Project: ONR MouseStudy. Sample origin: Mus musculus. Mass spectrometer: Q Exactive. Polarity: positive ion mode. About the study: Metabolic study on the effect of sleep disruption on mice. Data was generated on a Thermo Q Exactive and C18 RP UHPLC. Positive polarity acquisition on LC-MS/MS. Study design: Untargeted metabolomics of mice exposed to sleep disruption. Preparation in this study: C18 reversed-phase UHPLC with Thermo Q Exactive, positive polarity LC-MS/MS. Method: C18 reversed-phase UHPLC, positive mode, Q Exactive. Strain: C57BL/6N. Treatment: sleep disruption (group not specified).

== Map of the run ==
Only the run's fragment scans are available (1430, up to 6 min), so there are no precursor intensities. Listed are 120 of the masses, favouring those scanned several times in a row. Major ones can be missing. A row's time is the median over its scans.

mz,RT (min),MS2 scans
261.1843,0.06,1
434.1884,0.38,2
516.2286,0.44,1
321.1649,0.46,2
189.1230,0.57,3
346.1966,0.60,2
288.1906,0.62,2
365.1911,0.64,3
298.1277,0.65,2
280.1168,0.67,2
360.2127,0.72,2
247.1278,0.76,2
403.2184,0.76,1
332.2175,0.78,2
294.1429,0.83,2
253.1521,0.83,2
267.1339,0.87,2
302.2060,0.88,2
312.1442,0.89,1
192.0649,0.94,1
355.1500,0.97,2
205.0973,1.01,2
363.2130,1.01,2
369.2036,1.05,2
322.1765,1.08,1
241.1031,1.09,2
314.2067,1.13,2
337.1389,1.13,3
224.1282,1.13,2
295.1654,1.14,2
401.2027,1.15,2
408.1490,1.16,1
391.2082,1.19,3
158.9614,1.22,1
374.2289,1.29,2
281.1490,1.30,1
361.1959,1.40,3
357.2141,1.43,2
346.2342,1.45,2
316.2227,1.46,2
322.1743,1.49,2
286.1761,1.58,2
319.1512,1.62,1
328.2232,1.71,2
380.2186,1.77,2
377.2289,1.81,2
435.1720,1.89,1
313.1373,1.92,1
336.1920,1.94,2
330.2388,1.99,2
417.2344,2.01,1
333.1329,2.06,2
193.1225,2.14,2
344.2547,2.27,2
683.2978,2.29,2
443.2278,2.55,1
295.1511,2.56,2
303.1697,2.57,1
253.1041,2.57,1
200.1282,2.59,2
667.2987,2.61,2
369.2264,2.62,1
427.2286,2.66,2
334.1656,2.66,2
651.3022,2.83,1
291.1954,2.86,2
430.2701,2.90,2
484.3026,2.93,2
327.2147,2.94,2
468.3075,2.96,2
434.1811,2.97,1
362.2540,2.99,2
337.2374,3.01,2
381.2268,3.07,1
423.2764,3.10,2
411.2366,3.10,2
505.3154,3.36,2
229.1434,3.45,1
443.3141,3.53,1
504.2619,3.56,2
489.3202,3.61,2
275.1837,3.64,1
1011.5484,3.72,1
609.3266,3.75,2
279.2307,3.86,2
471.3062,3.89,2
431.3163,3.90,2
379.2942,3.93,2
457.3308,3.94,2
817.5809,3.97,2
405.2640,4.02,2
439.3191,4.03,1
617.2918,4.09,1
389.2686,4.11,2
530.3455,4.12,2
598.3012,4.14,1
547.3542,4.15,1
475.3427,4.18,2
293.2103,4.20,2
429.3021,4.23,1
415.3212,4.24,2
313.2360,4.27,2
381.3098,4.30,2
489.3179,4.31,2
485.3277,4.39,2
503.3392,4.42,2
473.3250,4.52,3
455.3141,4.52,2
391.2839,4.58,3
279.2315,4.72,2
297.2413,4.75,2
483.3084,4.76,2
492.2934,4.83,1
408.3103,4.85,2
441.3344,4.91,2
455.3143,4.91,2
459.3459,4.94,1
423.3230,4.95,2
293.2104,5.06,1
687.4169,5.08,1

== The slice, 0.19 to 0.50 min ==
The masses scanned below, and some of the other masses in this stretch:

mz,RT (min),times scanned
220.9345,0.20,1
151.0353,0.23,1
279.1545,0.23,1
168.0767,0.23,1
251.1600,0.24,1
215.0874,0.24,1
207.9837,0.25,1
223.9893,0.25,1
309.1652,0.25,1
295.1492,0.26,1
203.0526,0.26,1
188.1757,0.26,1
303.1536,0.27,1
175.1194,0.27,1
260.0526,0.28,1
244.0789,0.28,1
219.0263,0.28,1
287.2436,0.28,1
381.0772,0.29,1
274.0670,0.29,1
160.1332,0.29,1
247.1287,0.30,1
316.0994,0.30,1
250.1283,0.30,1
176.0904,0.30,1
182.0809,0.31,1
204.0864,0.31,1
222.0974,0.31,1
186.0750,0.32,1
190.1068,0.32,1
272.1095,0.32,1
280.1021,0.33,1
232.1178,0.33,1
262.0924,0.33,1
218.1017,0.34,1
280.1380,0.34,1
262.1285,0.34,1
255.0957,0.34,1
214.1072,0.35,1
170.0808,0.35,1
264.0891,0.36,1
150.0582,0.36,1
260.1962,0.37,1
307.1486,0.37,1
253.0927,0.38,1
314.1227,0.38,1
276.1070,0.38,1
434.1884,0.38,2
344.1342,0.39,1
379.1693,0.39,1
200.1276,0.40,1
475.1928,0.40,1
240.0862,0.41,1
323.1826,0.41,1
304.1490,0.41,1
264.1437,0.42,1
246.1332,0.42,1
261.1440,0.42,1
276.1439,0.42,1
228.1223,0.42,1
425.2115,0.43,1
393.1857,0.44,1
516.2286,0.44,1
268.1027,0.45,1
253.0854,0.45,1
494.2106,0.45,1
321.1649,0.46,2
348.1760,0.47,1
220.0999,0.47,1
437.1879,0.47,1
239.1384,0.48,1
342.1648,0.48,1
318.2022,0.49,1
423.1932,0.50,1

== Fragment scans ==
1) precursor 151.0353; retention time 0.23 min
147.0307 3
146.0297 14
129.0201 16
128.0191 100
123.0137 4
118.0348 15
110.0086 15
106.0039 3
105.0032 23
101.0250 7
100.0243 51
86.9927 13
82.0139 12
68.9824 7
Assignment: Reads as magnesium adduct ion (MgC5H7N2O2+). Confidence 0.79.

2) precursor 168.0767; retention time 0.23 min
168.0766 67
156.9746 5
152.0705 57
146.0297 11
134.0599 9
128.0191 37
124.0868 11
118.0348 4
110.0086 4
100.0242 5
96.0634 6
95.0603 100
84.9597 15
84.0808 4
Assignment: Likely Spinacine, O=C(O)C1Cc2[nH]cnc2CN1 (C7H9N3O2, [M+H]+).

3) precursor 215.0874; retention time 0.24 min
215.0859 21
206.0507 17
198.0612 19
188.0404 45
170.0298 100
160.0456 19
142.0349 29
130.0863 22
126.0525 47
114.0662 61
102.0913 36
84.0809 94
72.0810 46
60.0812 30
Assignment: Precursor loses NH3 to 198.0612, C2H7N to 170.0298. No formula scored well. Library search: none.

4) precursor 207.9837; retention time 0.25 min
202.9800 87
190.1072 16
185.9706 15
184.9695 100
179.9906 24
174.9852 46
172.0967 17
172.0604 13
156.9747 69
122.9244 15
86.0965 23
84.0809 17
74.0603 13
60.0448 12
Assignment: No formula scored well. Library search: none.

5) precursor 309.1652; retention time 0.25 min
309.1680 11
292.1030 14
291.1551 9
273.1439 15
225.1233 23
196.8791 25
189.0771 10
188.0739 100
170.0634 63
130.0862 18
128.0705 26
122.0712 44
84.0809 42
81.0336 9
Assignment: The ion is C12H25N2O7+. This scan alone may not settle the call. Much of the strong signal is not assigned to this ion.

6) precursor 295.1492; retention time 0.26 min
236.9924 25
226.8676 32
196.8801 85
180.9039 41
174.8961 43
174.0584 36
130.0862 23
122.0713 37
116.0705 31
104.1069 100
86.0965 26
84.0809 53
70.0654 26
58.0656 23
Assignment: Best ion formula, uncertain: C11H23N2O7+. The call may need more than this one scan. Confidence 0.64.
Fragment ions: m/z 58.0656 C3H8N+ | m/z 70.0654 C4H8N+ | m/z 84.0809 C5H10N+ | m/z 86.0965 C5H12N+ | m/z 104.1069 C5H14NO+ | m/z 116.0705 C5H10NO2+ | m/z 130.0862 C6H12NO2+

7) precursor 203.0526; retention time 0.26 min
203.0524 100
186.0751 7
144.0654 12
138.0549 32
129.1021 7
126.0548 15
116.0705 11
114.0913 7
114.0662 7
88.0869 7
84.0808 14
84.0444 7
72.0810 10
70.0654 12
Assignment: Low-mass fragments fit 84.0444 C4H6NO+. Often a marker: 84.0444 (glutamate or glutamine fragment); isomers are possible. No formula scored well. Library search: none.

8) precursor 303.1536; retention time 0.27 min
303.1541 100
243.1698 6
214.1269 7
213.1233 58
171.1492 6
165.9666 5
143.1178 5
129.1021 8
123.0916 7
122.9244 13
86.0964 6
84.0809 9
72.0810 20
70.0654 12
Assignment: Precursor loses C6H12O6 to 123.0916. Formula candidates: C13H23N2O6+, score 0.65. The first would be C13H22N2O6 as [M+H]+. Under C13H23N2O6+: assigned ions: 213.1233 C10H17N2O3+, 171.1492 C9H19N2O+, 143.1178 C7H15N2O+, 129.1021 C6H13N2O+, 123.0916 C7H11N2+, 86.0964 C5H12N+, 84.0809 C5H10N+, 72.0810 C4H10N+, 70.0654 C4H8N+. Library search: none.

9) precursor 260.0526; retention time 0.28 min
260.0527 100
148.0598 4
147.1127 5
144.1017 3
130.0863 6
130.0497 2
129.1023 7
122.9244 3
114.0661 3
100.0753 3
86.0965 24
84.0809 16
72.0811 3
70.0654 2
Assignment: Tentatively N-acetylglucosamine, CC(=O)NC1C(O)OC(CO)C(O)C1O or a related isomer (C8H15NO6, [M+K]+). Another ion of the same compound would help confirm this. Confidence 0.61.
Fragment ions: m/z 70.0654 C4H8N+ | m/z 72.0811 C4H10N+ | m/z 84.0809 C5H10N+ | m/z 86.0965 C5H12N+ | m/z 100.0753 C5H10NO+ | m/z 130.0497 C5H8NO3+ | m/z 130.0863 C6H12NO2+ | m/z 148.0598 C5H10NO4+ | m/z 260.0527 precursor

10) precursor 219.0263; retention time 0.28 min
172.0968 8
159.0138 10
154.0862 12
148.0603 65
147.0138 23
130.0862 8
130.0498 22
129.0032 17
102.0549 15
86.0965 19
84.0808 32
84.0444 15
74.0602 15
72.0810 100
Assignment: Low-mass fragments fit 130.0498 C5H8NO3+, 102.0549 C4H8NO2+, 84.0444 C4H6NO+, 74.0602 C3H8NO+. No formula scored well. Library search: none.

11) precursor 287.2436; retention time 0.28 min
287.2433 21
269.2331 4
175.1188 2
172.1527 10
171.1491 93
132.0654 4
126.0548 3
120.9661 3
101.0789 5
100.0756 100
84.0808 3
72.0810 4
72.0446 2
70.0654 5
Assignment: Likely N1,N12-Diacetylspermine, CC(=O)NCCCNCCCCNCCCNC(C)=O (C14H30N4O2, [M+H]+). Confidence 0.73.
Candidates for C14H30N4O2 [M+H]+, with the chance of each: N1,N12-Diacetylspermine, CC(=O)NCCCNCCCCNCCCNC(C)=O 73% | other 27%
Fragment ions: m/z 70.0654 C4H8N+ | m/z 100.0756 C5H10NO+ (piece *CCCNC(C)=O) | m/z 171.1491 C9H19N2O+ (piece *CCCCNCCCNC(C)=O) | m/z 269.2331 C14H29N4O+ | m/z 287.2433 precursor

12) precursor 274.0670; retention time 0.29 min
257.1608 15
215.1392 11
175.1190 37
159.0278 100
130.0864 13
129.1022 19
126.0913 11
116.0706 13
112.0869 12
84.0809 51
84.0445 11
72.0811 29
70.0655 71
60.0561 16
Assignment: Low-mass fragments fit 116.0706 C5H10NO2+, 84.0809 C5H10N+, 84.0445 C4H6NO+, 72.0811 C4H10N+, 70.0655 C4H8N+. Often a marker: 84.0809 (lysine or pipecolate immonium), 70.0655 (proline immonium); isomers are possible. Formula candidates: C9H12N3O7+, score 0.44. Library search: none.

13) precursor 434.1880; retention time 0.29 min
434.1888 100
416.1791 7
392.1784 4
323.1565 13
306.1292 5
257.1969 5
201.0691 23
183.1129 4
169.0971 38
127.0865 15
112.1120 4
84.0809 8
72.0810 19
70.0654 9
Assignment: C17H32N5O4S2+; most likely C17H31N5O4S2 as [M+H]+. No structure assigned. Confidence 0.86.
Fragment ions: m/z 70.0654 C4H8N+ | m/z 72.0810 C4H10N+ | m/z 84.0809 C5H10N+ | m/z 112.1120 C7H14N+ | m/z 127.0865 C6H11N2O+ | m/z 169.0971 C8H13N2O2+ | m/z 183.1129 C9H15N2O2+ | m/z 257.1969 C12H25N4O2+ | m/z 306.1292 C12H24N3O2S2+ | m/z 323.1565 C12H27N4O2S2+ | m/z 392.1784 C15H30N5O3S2+ | m/z 416.1791 C17H30N5O3S2+ | m/z 434.1888 precursor

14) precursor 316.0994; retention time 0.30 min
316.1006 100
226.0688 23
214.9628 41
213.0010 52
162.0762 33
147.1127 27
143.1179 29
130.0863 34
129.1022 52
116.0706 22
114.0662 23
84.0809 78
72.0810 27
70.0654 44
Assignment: Tentatively N-Acetylmuramic Acid, CC(=O)NC1C(O)OC(CO)C(O)C1OC(C)C(=O)O or a related isomer (C11H19NO8, [M+Na]+). Another ion of the same compound would help confirm this. Confidence 0.52.
Fragment ions: m/z 70.0654 C4H8N+ | m/z 72.0810 C4H10N+ | m/z 84.0809 C5H10N+ | m/z 116.0706 C5H10NO2+ | m/z 130.0863 C6H12NO2+ | m/z 162.0762 C6H12NO4+ | m/z 213.0010 C6H6NaO7+ | m/z 226.0688 C8H13NNaO5+ | m/z 316.1006 precursor

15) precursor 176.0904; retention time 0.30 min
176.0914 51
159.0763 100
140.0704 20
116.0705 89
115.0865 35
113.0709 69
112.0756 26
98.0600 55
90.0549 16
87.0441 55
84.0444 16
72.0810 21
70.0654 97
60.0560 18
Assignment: C7H14NO4+; most likely C7H13NO4 as [M+H]+. No structure assigned. Confidence 0.97.
Candidates for C7H13NO4 [M+H]+, with the chance of each: CC(CC(=O)O)NC(C)C(=O)O 24% | Spermidic acid, O=C(O)CCCNCCC(=O)O 11% | other 65%
Fragment ions: m/z 70.0654 C4H8N+ | m/z 72.0810 C4H10N+ | m/z 84.0444 C4H6NO+ | m/z 87.0441 C4H7O2+ | m/z 90.0549 C3H8NO2+ | m/z 98.0600 C5H8NO+ | m/z 112.0756 C6H10NO+ | m/z 116.0705 C5H10NO2+ | m/z 140.0704 C7H10NO2+ | m/z 176.0914 precursor

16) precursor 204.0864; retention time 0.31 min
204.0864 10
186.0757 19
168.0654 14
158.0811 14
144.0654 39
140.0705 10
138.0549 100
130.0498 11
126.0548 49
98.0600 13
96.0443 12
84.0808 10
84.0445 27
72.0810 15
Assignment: [M+H-H2O]+ of C8H15NO6; probably N-acetylglucosamine, CC(=O)NC1C(O)OC(CO)C(O)C1O or a near isomer. Confidence 0.75.
Candidates for C8H15NO6 [M+H-H2O]+, with the chance of each: N-acetylglucosamine, CC(=O)NC1C(O)OC(CO)C(O)C1O 44% | N-Acetyl-D-Mannosamine, CC(=O)NC(C=O)C(O)C(O)C(O)CO 5% | CC(=O)NC1C(O)C(O)OC(CO)C1O 4% | other 47%
Fragment ions: m/z 72.0810 C4H10N+ | m/z 84.0445 C4H6NO+ | m/z 84.0808 C5H10N+ | m/z 96.0443 C5H6NO+ | m/z 98.0600 C5H8NO+ | m/z 126.0548 C6H8NO2+ | m/z 130.0498 C5H8NO3+ | m/z 138.0549 C7H8NO2+ | m/z 140.0705 C7H10NO2+ | m/z 144.0654 C6H10NO3+ | m/z 158.0811 C7H12NO3+ | m/z 168.0654 C8H10NO3+ | m/z 186.0757 C8H12NO4+ | m/z 204.0864 precursor

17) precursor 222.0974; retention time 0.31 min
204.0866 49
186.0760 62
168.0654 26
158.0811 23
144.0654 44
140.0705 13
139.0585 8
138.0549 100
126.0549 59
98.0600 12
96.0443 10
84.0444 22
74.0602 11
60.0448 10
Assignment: Comes out with scan 16, and the two masses fit one molecule, C8H15NO6, as [M+H-H2O]+ there and [M+H]+ here. [M+H]+ of C8H15NO6; probably N-acetylglucosamine, CC(=O)NC1C(O)OC(CO)C(O)C1O or a near isomer. Confidence 0.73. Likely class: Organooxygen compounds.
Fragment ions: m/z 60.0448 C2H6NO+ | m/z 74.0602 C3H8NO+ | m/z 84.0444 C4H6NO+ | m/z 96.0443 C5H6NO+ | m/z 98.0600 C5H8NO+ | m/z 126.0549 C6H8NO2+ | m/z 138.0549 C7H8NO2+ | m/z 140.0705 C7H10NO2+ | m/z 144.0654 C6H10NO3+ | m/z 158.0811 C7H12NO3+ | m/z 168.0654 C8H10NO3+ | m/z 186.0760 C8H12NO4+ | m/z 204.0866 C8H14NO5+

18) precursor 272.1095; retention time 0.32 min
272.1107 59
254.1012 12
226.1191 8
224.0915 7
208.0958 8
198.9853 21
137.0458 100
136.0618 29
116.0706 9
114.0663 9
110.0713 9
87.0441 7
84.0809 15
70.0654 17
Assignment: C10H19NNaO6+; most likely C10H19NO6 as [M+Na]+. No structure assigned. Another ion of the same compound would help confirm this. Confidence 0.76.
Fragment ions: m/z 70.0654 C4H8N+ | m/z 84.0809 C5H10N+ | m/z 87.0441 C4H7O2+ | m/z 116.0706 C5H10NO2+ | m/z 254.1012 C10H17NNaO5+ | m/z 272.1107 precursor

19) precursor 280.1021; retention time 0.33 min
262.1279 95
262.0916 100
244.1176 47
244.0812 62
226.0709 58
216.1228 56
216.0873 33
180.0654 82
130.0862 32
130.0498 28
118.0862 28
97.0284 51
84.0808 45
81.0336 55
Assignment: C10H18NO8+; most likely C10H17NO8 as [M+H]+. No structure assigned. This scan alone may not settle the call. Confidence 0.85.
Candidates for C10H17NO8 [M+H]+, with the chance of each: O=C(O)CCC(NCC1(O)OCC(O)C1O)C(=O)O (in silico) 6% | O=C(O)CCC(NCC(=O)C(O)C(O)CO)C(=O)O (in silico) 3% | NC(CCC(=O)O)C(=O)OCC1OC(O)C(O)C1O 3% | other 88%
Fragment ions: m/z 81.0336 C5H5O+ | m/z 84.0808 C5H10N+ | m/z 97.0284 C5H5O2+ | m/z 118.0862 C5H12NO2+ | m/z 130.0498 C5H8NO3+ | m/z 130.0862 C6H12NO2+ | m/z 180.0654 C9H10NO3+ | m/z 216.0873 C9H14NO5+ | m/z 226.0709 C10H12NO5+ | m/z 244.0812 C10H14NO6+ | m/z 262.0916 C10H16NO7+

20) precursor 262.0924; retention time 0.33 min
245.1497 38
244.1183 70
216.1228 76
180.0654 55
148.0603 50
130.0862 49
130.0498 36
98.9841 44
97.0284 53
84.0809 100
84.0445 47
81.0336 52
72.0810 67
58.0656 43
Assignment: Comes out with scan 19, and the two masses fit one molecule, C10H17NO8, as [M+H]+ there and [M+H-H2O]+ here. That would make the ion C10H16NO7+.
Fragment ions: m/z 58.0656 C3H8N+ | m/z 72.0810 C4H10N+ | m/z 81.0336 C5H5O+ | m/z 84.0445 C4H6NO+ | m/z 84.0809 C5H10N+ | m/z 97.0284 C5H5O2+ | m/z 130.0498 C5H8NO3+ | m/z 130.0862 C6H12NO2+ | m/z 148.0603 C5H10NO4+ | m/z 180.0654 C9H10NO3+

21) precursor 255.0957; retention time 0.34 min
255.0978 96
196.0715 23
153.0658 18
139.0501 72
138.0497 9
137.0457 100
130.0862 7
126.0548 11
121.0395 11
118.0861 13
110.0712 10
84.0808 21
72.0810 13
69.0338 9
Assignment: The ion is C11H15N2O5+. Confidence 0.98.
Fragment ions: m/z 69.0338 C4H5O+ | m/z 72.0810 C4H10N+ | m/z 84.0808 C5H10N+ | m/z 118.0861 C5H12NO2+ | m/z 121.0395 C6H5N2O+ | m/z 126.0548 C6H8NO2+ | m/z 130.0862 C6H12NO2+ | m/z 139.0501 C6H7N2O2+ | m/z 153.0658 C7H9N2O2+ | m/z 255.0978 precursor

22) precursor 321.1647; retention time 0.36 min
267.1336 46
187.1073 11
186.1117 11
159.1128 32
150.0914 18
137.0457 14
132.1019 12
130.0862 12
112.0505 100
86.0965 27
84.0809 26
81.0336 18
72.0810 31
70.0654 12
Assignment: Precursor loses 3 H2O to 267.1336, C6H10O5 to 159.1128. Low-mass fragments fit 86.0965 C5H12N+, 84.0809 C5H10N+, 72.0810 C4H10N+, 70.0654 C4H8N+. Often a marker: 86.0965 (leucine or isoleucine immonium), 84.0809 (lysine or pipecolate immonium); isomers are possible. No formula scored well. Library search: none.

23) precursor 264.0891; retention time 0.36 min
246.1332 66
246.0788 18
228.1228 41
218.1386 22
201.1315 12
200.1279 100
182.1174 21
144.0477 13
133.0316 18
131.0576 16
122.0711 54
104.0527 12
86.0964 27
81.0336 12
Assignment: Precursor loses H2O to 246.0788. Low-mass fragments fit 86.0964 C5H12N+. Often a marker: 86.0964 (leucine or isoleucine immonium); isomers are possible. No formula scored well. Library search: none.

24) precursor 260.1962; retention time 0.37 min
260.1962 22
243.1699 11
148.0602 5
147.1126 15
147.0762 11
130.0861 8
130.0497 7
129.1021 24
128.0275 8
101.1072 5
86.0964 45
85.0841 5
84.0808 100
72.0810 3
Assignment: Tentatively H-Lys-Leu-OH, CC(C)CC(NC(=O)C(N)CCCCN)C(=O)O or a related isomer (C12H25N3O3, [M+H]+). Confidence 0.56. Likely class: Carboxylic acids and derivatives.
Fragment ions: m/z 84.0808 C5H10N+ | m/z 86.0964 C5H12N+ | m/z 101.1072 C5H13N2+ | m/z 129.1021 C6H13N2O+ | m/z 130.0497 C5H8NO3+ | m/z 130.0861 C6H12NO2+ | m/z 147.0762 C5H11N2O3+ | m/z 147.1126 C6H15N2O2+ | m/z 243.1699 C12H23N2O3+ | m/z 260.1962 precursor

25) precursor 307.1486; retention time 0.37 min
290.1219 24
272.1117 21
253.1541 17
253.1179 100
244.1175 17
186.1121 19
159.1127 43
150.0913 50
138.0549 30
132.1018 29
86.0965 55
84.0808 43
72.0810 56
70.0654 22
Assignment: Best ion formula, uncertain: C12H23N2O7+. Another ion of the same compound would help confirm this. Confidence 0.77.
Fragment ions: m/z 70.0654 C4H8N+ | m/z 72.0810 C4H10N+ | m/z 84.0808 C5H10N+ | m/z 86.0965 C5H12N+ | m/z 132.1018 C6H14NO2+ | m/z 138.0549 C7H8NO2+ | m/z 150.0913 C9H12NO+ | m/z 159.1127 C7H15N2O2+ | m/z 186.1121 C9H16NO3+ | m/z 244.1175 C11H18NO5+ | m/z 253.1179 C12H17N2O4+ | m/z 272.1117 C12H18NO6+ | m/z 290.1219 C12H20NO7+

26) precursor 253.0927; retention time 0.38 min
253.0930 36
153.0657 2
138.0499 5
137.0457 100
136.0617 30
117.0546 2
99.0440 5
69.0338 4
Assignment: Tentatively Deoxyinosine, O=c1[nH]cnc2c1ncn2C1CC(O)C(CO)O1 or a related isomer (C10H12N4O4, [M+H]+). Confidence 0.51.
Candidates for C10H12N4O4 [M+H]+, with the chance of each: Deoxyinosine, O=c1[nH]cnc2c1ncn2C1CC(O)C(CO)O1 17% | O=c1[nH]cnc2c1ncn2C1COC(CO)C1O 3% | other 80%
Fragment ions: m/z 69.0338 C4H5O+ | m/z 99.0440 C5H7O2+ | m/z 137.0457 C5H5N4O+ | m/z 253.0930 precursor

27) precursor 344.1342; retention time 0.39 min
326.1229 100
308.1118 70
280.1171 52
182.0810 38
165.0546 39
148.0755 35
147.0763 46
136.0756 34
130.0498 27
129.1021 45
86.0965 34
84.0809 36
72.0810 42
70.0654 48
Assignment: [M+H]+ of C15H21NO8; probably N-Fructosyl tyrosine, O=C(O)C(Cc1ccc(O)cc1)NCC1(O)OC(CO)C(O)C1O or a near isomer. Confidence 0.86.
Candidates for C15H21NO8 [M+H]+, with the chance of each: N-Fructosyl tyrosine, O=C(O)C(Cc1ccc(O)cc1)NCC1(O)OC(CO)C(O)C1O 26% | N-(1-deoxy-fructopyranos-1-yl)-tyrosine betaine, O=C(O)C(Cc1ccc(O)cc1)NCC1(O)OCC(O)C(O)C1O 15% | O=C(O)C(Cc1ccc(O)cc1)NCC(=O)C(O)C(O)C(O)CO 3% | other 56%
Fragment ions: m/z 70.0654 C4H8N+ | m/z 72.0810 C4H10N+ | m/z 84.0809 C5H10N+ | m/z 86.0965 C5H12N+ | m/z 130.0498 C5H8NO3+ | m/z 136.0756 C8H10NO+ | m/z 148.0755 C9H10NO+ | m/z 165.0546 C9H9O3+ | m/z 182.0810 C9H12NO3+ | m/z 280.1171 C14H18NO5+ | m/z 308.1118 C15H18NO6+ | m/z 326.1229 C15H20NO7+

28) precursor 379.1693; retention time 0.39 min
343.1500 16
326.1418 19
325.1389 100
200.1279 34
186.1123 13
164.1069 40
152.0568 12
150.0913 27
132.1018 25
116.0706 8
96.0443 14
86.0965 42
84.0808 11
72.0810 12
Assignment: C15H27N2O9+; most likely C15H26N2O9 as [M+H]+. No structure assigned. Confidence 0.96.
Fragment ions: m/z 72.0810 C4H10N+ | m/z 84.0808 C5H10N+ | m/z 86.0965 C5H12N+ | m/z 96.0443 C5H6NO+ | m/z 116.0706 C5H10NO2+ | m/z 132.1018 C6H14NO2+ | m/z 150.0913 C9H12NO+ | m/z 164.1069 C10H14NO+ | m/z 186.1123 C9H16NO3+ | m/z 200.1279 C10H18NO3+ | m/z 325.1389 C15H21N2O6+ | m/z 343.1500 C15H23N2O7+

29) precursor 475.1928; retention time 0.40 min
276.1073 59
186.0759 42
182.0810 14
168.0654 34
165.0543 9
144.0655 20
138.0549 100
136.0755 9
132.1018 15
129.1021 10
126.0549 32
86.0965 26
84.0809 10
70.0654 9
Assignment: Low-mass fragments fit 144.0655 C6H10NO3+, 86.0965 C5H12N+, 84.0809 C5H10N+, 70.0654 C4H8N+. Often a marker: 86.0965 (leucine or isoleucine immonium); isomers are possible. Formula candidates: C20H31N2O11+, score 0.16. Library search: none.

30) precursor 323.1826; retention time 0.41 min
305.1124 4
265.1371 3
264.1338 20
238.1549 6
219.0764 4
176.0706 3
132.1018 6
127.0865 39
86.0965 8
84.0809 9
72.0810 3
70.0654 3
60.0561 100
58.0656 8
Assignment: Best ion formula, uncertain: C14H23N6O3+. Confidence 0.58.
Fragment ions: m/z 58.0656 C3H8N+ | m/z 84.0809 C5H10N+ | m/z 86.0965 C5H12N+ | m/z 127.0865 C6H11N2O+ | m/z 132.1018 C6H14NO2+ | m/z 238.1549 C12H20N3O2+ | m/z 264.1338 C13H18N3O3+

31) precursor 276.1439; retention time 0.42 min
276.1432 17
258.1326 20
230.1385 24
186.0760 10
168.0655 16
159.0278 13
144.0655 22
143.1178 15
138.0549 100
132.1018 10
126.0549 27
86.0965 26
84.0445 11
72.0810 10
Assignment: The ion is C12H22NO6+. Confidence 1.00.
Candidates for C12H23NO7 [M+H-H2O]+, with the chance of each: CC(C)CC(NC(C=O)C(O)C(O)C(O)CO)C(=O)O 24% | CC(C)CC(NCC(=O)C(O)C(O)C(O)CO)C(=O)O 6% | other 70%
Fragment ions: m/z 72.0810 C4H10N+ | m/z 84.0445 C4H6NO+ | m/z 86.0965 C5H12N+ | m/z 126.0549 C6H8NO2+ | m/z 132.1018 C6H14NO2+ | m/z 138.0549 C7H8NO2+ | m/z 144.0655 C6H10NO3+ | m/z 159.0278 C6H7O5+ | m/z 186.0760 C8H12NO4+ | m/z 230.1385 C11H20NO4+ | m/z 258.1326 C12H20NO5+ | m/z 276.1432 precursor

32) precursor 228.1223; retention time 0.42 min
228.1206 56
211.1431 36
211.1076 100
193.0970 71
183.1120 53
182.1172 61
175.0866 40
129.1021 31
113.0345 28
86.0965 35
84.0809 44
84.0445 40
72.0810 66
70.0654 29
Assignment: Precursor loses CH2O2 to 182.1172. Low-mass fragments fit 86.0965 C5H12N+, 84.0809 C5H10N+, 84.0445 C4H6NO+, 72.0810 C4H10N+, 70.0654 C4H8N+. Often a marker: 86.0965 (leucine or isoleucine immonium), 84.0809 (lysine or pipecolate immonium), 84.0445 (glutamate or glutamine fragment); isomers are possible. No formula scored well. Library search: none.

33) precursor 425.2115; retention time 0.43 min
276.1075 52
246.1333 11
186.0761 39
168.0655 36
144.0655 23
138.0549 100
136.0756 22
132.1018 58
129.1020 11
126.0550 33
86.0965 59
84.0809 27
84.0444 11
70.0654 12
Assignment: Best ion formula, uncertain: C18H29N6O6+. The call may need more than this one scan. Confidence 0.56.
Candidates for C18H28N6O6 [M+H]+, with the chance of each: Ser-Arg-Tyr, NC(N)=NCCCC(NC(=O)C(N)CO)C(=O)NC(Cc1ccc(O)cc1)C(=O)O 22% | other 78%
Fragment ions: m/z 70.0654 C4H8N+ | m/z 84.0444 C4H6NO+ | m/z 84.0809 C5H10N+ | m/z 86.0965 C5H12N+ | m/z 126.0550 C6H8NO2+ | m/z 129.1020 C6H13N2O+ | m/z 132.1018 C6H14NO2+ | m/z 136.0756 C8H10NO+ | m/z 138.0549 C7H8NO2+ | m/z 144.0655 C6H10NO3+ | m/z 168.0655 C8H10NO3+ | m/z 186.0761 C8H12NO4+ | m/z 276.1075 C12H14N5O3+

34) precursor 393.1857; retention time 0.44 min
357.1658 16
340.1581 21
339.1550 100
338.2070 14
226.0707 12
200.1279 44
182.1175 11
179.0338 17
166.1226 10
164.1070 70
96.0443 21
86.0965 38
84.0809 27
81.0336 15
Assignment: C16H29N2O9+; most likely C16H28N2O9 as [M+H]+. No structure assigned. Confidence 0.75.
Fragment ions: m/z 81.0336 C5H5O+ | m/z 84.0809 C5H10N+ | m/z 86.0965 C5H12N+ | m/z 96.0443 C5H6NO+ | m/z 164.1070 C10H14NO+ | m/z 166.1226 C10H16NO+ | m/z 179.0338 C9H7O4+ | m/z 182.1175 C10H16NO2+ | m/z 200.1279 C10H18NO3+ | m/z 339.1550 C16H23N2O6+ | m/z 357.1658 C16H25N2O7+

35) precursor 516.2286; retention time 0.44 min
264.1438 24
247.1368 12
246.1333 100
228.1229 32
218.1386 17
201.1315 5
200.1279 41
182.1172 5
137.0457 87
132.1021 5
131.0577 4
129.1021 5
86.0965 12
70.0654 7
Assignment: Best ion formula, uncertain: C20H38NO14+. This scan alone may not settle the call. Confidence 0.80.
Fragment ions: m/z 70.0654 C4H8N+ | m/z 86.0965 C5H12N+ | m/z 132.1021 C6H14NO2+ | m/z 182.1172 C10H16NO2+ | m/z 200.1279 C10H18NO3+ | m/z 218.1386 C10H20NO4+ | m/z 228.1229 C11H18NO4+ | m/z 246.1333 C11H20NO5+ | m/z 264.1438 C11H22NO6+

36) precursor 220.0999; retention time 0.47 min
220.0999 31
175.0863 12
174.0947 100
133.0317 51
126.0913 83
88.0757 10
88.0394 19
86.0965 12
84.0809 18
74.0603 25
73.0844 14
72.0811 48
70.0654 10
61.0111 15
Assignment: C9H18NO3S+; most likely C9H17NO3S as [M+H]+. No structure assigned. Confidence 0.93.
Candidates for C9H17NO3S [M+H]+, with the chance of each: CSCCC(NC(C)C(C)=O)C(=O)O (in silico) 17% | 4-methylsulfanyl-2-(2-oxobutylamino)butanoic acid, CCC(=O)CNC(CCSC)C(=O)O 5% | other 78%
Fragment ions: m/z 61.0111 C2H5S+ | m/z 70.0654 C4H8N+ | m/z 72.0811 C4H10N+ | m/z 74.0603 C3H8NO+ | m/z 84.0809 C5H10N+ | m/z 86.0965 C5H12N+ | m/z 88.0394 C3H6NO2+ | m/z 88.0757 C4H10NO+ | m/z 126.0913 C7H12NO+ | m/z 133.0317 C5H9O2S+ | m/z 174.0947 C8H16NOS+ | m/z 220.0999 precursor

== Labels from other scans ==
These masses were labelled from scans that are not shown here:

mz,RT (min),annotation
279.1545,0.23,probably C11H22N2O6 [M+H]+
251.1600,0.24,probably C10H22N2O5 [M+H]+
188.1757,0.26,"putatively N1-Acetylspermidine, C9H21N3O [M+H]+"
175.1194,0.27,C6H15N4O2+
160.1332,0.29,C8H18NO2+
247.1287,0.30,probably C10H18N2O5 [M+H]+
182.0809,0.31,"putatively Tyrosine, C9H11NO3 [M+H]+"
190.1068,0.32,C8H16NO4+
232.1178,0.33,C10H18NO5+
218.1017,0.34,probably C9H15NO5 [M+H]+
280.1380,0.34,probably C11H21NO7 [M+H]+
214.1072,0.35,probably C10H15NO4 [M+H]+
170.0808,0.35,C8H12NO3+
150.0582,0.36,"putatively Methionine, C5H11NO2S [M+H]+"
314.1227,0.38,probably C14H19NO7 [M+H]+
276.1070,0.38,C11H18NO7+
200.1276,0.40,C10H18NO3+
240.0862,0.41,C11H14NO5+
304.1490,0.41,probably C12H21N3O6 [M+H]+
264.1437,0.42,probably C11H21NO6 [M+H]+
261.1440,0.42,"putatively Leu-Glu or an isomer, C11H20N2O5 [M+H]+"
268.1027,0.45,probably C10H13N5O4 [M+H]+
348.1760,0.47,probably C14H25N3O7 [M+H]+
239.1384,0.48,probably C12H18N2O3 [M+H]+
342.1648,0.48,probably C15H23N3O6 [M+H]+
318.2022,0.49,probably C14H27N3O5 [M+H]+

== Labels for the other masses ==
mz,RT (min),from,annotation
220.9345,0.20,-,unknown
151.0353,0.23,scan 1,probably a magnesium adduct ion
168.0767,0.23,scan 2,"likely Spinacine, C7H9N3O2 [M+H]+"
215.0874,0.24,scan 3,unknown
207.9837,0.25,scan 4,unknown
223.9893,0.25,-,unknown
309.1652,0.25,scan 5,probably C12H25N2O7+ (the spectrum may be mixed)
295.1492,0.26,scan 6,tentatively C11H23N2O7+
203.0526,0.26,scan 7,unknown
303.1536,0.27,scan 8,unknown
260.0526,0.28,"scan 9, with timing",probably [M+K]+ of the molecule that gives 222.0974 (likely N-acetylglucosamine or an isomer)
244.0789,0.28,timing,probably [M+Na]+ of the molecule that gives 222.0974 (likely N-acetylglucosamine or an isomer)
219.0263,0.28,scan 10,unknown
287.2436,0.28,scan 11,"likely N1,N12-Diacetylspermine, C14H30N4O2 [M+H]+"
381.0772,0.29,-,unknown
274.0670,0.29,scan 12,unknown
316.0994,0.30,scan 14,"tentatively N-Acetylmuramic Acid or an isomer, C11H19NO8 [M+Na]+"
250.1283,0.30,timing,probably [M+H]+ of the molecule that gives 272.1095 (C10H19NO6)
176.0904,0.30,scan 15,probably C7H13NO4 [M+H]+
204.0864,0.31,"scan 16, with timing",probably [M+H-H2O]+ of the molecule that gives 222.0974 (likely N-acetylglucosamine or an isomer)
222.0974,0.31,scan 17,"likely N-acetylglucosamine or an isomer, C8H15NO6 [M+H]+"
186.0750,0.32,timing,probably [M+H-2H2O]+ of the molecule that gives 222.0974 (likely N-acetylglucosamine or an isomer)
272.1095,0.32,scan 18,probably C10H19NO6 [M+Na]+
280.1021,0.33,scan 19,probably C10H17NO8 [M+H]+
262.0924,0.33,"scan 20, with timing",probably [M+H-H2O]+ of the molecule that gives 280.1021 (C10H17NO8)
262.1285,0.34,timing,probably [M+H-H2O]+ of the molecule that gives 280.1380 (C11H21NO7)
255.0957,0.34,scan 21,C11H15N2O5+
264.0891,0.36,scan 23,unknown
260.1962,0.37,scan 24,"tentatively H-Lys-Leu-OH or an isomer, C12H25N3O3 [M+H]+"
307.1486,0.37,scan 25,tentatively C12H23N2O7+
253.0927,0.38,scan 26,"tentatively Deoxyinosine or an isomer, C10H12N4O4 [M+H]+"
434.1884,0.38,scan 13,probably C17H31N5O4S2 [M+H]+
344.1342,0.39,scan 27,"likely N-Fructosyl tyrosine or an isomer, C15H21NO8 [M+H]+"
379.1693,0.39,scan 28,probably C15H26N2O9 [M+H]+
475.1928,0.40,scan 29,unknown
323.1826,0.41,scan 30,tentatively C14H23N6O3+
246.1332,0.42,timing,probably [M+H-H2O]+ of the molecule that gives 264.1437 (C11H21NO6)
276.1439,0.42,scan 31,C12H22NO6+
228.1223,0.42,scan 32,unknown
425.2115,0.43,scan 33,tentatively C18H29N6O6+
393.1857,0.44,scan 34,probably C16H28N2O9 [M+H]+
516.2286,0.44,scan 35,tentatively C20H38NO14+
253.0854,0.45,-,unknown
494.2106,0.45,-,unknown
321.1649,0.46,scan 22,unknown
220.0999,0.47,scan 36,probably C9H17NO3S [M+H]+
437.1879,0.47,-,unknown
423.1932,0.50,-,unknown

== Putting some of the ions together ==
- At 0.31 min, 5 masses probably come from one molecule, likely N-acetylglucosamine or an isomer (C8H15NO6): 222.0974 [M+H]+, 244.0789 [M+Na]+, 260.0526 [M+K]+, 204.0864 [M+H-H2O]+ and 186.0750 [M+H-2H2O]+.
- At 0.32 min, 2 masses probably come from one molecule, C10H19NO6: 272.1095 [M+Na]+ and 250.1283 [M+H]+.
- At 0.33 min, 2 masses probably come from one molecule, C10H17NO8: 280.1021 [M+H]+ and 262.0924 [M+H-H2O]+.
- At 0.34 min, 2 masses probably come from one molecule, C11H21NO7: 280.1380 [M+H]+ and 262.1285 [M+H-H2O]+.
- At 0.42 min, 2 masses probably come from one molecule, C11H21NO6: 264.1437 [M+H]+ and 246.1332 [M+H-H2O]+.